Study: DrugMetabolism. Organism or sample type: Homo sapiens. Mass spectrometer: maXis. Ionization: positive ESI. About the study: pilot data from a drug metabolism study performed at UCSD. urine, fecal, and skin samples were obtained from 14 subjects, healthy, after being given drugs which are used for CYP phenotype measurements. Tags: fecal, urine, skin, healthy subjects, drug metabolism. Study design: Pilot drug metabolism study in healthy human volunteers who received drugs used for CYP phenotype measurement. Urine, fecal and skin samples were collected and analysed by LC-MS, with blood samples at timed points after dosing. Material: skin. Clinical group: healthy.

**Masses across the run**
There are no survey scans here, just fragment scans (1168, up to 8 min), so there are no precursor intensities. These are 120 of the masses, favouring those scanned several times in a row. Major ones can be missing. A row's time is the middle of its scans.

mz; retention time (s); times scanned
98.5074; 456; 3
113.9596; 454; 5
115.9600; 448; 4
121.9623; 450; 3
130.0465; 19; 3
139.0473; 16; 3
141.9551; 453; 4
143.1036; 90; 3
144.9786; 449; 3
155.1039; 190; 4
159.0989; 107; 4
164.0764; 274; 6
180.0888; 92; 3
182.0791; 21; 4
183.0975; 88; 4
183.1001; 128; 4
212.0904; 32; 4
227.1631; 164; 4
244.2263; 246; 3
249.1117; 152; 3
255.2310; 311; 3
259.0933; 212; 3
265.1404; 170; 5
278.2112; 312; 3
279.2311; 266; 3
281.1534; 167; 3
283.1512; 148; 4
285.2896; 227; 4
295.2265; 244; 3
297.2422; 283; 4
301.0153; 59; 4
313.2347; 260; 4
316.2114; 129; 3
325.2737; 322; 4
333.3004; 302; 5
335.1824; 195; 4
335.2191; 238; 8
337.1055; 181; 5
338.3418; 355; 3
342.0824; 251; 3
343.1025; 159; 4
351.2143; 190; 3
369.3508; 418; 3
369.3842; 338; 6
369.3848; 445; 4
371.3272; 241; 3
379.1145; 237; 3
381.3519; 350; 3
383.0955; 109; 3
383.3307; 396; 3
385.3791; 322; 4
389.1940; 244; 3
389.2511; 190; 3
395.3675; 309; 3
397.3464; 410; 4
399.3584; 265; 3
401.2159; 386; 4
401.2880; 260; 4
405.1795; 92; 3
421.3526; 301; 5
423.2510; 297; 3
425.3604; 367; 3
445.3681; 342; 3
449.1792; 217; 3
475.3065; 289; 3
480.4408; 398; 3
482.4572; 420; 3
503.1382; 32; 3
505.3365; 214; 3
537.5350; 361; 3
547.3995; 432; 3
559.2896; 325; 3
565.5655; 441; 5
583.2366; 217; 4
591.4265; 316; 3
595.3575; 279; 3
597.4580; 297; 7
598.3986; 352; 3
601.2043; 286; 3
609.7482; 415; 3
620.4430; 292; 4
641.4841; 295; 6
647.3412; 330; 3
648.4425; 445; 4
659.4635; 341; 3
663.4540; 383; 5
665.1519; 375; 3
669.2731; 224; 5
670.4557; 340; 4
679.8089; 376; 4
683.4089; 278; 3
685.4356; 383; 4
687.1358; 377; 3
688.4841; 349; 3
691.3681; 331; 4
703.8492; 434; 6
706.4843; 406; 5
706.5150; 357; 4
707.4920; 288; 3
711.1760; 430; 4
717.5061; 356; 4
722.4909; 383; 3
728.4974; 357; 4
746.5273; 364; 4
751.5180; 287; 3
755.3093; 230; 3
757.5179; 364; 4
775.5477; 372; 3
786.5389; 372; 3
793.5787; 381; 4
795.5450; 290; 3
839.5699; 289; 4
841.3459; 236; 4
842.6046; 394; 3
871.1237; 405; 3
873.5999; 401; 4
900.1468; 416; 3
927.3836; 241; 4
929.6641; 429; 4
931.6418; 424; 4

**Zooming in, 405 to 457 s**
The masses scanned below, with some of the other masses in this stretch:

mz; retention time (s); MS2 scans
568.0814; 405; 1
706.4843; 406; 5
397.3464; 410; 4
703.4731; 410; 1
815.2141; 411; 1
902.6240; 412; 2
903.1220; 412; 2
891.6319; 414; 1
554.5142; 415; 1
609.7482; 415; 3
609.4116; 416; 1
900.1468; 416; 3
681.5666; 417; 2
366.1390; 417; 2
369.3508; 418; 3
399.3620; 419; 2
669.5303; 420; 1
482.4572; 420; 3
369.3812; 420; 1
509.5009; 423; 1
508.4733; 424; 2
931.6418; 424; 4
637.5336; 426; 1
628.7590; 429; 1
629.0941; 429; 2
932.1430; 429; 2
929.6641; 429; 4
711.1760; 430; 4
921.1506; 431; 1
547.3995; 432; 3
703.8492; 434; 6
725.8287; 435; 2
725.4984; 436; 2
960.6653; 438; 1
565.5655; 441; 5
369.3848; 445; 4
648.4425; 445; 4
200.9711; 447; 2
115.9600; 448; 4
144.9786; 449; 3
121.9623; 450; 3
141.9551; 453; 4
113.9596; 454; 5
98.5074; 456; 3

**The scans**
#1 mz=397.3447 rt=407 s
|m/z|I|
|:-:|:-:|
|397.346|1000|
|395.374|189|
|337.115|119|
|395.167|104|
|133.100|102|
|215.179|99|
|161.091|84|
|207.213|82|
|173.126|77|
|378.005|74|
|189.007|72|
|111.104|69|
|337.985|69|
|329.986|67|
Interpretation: Ion formula probably C28H45O+. This scan alone may not settle the call.

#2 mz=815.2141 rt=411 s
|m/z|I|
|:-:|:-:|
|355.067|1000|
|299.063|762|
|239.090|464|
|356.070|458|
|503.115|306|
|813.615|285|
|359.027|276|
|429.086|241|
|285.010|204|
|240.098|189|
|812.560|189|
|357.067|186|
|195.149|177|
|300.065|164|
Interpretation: Reads as siloxane background ion. This scan alone may not settle the call.

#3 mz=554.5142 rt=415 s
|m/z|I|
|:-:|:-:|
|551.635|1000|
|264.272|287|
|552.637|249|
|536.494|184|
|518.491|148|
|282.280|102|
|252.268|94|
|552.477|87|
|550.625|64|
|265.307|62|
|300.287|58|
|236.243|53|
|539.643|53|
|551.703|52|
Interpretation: Ion formula probably C34H68NO4+. Some main peaks are unassigned, so the spectrum may be mixed.

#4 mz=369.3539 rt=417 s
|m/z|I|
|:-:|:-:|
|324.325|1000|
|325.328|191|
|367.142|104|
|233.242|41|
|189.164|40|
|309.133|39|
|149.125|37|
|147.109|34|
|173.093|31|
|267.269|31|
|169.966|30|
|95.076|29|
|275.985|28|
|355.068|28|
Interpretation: Ion formula probably C27H45+. This scan alone may not settle the call.

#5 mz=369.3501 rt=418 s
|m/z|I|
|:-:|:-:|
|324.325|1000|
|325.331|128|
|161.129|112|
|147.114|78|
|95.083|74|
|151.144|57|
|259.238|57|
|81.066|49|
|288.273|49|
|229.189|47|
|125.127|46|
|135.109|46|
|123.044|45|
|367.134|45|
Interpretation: The ion is C27H45+. This scan alone may not settle the call.

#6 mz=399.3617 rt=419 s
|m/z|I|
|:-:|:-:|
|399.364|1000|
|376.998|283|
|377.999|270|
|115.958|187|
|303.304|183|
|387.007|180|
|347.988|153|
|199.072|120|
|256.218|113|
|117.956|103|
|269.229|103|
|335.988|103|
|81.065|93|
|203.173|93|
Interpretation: Ion formula probably C28H47O+. This scan alone may not settle the call.

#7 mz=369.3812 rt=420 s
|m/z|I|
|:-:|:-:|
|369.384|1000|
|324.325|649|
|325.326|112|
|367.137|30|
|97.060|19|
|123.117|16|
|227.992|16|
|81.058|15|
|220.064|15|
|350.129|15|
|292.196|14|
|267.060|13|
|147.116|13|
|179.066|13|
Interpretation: Ion formula probably C23H49N2O+. This scan alone may not settle the call.
Structure candidates for C23H48N2O [M+H]+, most likely first: Stearamidopropyl dimethylamine, CCCCCCCCCCCCCCCCCC(=O)NCCCN(C)C 0.16; N-[3-(dimethylamino)propyl]-16-methylheptadecanamide, CC(C)CCCCCCCCCCCCCCC(=O)NCCCN(C)C 0.10; something else 0.74
Peak assignments: m/z 369.384 precursor; m/z 324.325 C21H42NO+ (C2H7N lost)

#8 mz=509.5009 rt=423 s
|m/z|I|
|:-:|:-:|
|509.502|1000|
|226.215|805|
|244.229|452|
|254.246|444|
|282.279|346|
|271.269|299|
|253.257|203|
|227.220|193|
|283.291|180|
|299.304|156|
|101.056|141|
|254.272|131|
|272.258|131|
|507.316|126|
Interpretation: Ion formula probably C32H65N2O2+. This scan alone may not settle the call.

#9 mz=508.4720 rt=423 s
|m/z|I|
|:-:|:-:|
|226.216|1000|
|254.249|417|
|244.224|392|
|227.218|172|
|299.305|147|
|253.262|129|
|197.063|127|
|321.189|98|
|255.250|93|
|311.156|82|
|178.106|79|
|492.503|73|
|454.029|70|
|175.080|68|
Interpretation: Probably Cer 32:2;O2, C32H61NO3, as [M+H]+.
Peak assignments: m/z 254.249 C16H32NO+; m/z 244.224 C14H30NO2+; m/z 226.216 C14H28NO+

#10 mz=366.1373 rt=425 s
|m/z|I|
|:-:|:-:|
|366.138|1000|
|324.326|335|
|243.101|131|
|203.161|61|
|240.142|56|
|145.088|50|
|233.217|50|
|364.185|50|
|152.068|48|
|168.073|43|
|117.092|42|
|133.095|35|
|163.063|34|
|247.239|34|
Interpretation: Fragments with one fitting formula: 133.095 C5H13N2O2+, 117.092 C6H13O2+.

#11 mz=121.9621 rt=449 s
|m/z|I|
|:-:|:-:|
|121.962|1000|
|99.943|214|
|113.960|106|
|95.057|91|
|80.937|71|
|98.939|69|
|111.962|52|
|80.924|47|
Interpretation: Reads as inorganic or metal-containing ion. This scan alone may not settle the call.

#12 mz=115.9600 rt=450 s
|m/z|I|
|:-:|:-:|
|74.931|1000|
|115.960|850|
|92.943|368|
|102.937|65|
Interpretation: Reads as inorganic or metal-containing ion.

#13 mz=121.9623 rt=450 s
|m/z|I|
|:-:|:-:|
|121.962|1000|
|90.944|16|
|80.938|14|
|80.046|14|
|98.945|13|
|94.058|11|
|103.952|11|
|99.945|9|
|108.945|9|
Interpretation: Reads as inorganic or metal-containing ion. This scan alone may not settle the call.

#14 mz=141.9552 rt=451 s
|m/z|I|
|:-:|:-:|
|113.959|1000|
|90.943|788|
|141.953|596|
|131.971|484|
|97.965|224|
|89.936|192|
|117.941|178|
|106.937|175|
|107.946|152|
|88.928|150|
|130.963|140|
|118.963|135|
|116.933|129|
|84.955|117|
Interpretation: Reads as inorganic or metal-containing ion.

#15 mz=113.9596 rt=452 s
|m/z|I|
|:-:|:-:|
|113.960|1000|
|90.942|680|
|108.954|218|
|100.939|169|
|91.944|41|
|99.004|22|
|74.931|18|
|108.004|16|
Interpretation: Reads as inorganic or metal-containing ion.

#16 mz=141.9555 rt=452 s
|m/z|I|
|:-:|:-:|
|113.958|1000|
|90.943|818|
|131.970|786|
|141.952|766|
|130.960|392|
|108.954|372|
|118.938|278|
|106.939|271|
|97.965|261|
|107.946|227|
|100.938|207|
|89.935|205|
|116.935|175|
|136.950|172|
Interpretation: Reads as inorganic or metal-containing ion.

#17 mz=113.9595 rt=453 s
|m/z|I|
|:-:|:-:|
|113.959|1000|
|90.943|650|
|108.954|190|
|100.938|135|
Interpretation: Reads as inorganic or metal-containing ion.

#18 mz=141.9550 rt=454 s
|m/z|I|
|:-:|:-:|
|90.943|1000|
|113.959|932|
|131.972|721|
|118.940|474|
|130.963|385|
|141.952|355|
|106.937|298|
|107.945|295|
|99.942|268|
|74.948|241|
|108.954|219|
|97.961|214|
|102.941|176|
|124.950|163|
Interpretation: Reads as inorganic or metal-containing ion.

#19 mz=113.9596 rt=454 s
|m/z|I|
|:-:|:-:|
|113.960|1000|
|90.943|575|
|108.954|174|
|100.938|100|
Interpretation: Reads as inorganic or metal-containing ion.

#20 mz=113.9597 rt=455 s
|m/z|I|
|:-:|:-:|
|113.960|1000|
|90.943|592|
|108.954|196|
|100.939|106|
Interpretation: Reads as inorganic or metal-containing ion.

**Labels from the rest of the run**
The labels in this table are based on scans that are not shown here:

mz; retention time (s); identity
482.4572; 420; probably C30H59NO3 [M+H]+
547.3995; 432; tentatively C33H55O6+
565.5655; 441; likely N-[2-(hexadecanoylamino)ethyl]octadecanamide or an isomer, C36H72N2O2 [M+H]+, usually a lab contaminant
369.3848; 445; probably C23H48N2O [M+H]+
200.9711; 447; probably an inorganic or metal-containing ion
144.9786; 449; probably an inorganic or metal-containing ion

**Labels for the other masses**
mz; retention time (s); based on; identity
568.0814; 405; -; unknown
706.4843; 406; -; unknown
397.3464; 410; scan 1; tentatively C28H45O+
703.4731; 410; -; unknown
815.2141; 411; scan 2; probably a siloxane background ion
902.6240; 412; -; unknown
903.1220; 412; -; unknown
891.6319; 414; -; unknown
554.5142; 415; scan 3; tentatively C34H68NO4+ (the spectrum may be mixed)
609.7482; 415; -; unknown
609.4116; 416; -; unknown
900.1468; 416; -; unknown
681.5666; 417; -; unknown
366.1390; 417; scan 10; unknown
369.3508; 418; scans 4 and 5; tentatively C27H45+
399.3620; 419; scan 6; tentatively C28H47O+
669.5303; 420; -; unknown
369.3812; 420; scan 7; tentatively C23H49N2O+
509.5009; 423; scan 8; tentatively C32H65N2O2+
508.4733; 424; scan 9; likely Cer 32:2;O2, C32H61NO3 [M+H]+
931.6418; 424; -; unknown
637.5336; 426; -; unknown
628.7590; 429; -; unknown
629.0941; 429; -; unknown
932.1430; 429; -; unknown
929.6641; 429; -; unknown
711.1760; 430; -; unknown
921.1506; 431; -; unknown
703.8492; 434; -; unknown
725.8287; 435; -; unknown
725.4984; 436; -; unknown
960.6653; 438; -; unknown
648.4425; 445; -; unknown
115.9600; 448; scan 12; probably an inorganic or metal-containing ion
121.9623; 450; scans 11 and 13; probably an inorganic or metal-containing ion
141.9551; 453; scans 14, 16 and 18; probably an inorganic or metal-containing ion
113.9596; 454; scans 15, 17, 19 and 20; probably an inorganic or metal-containing ion
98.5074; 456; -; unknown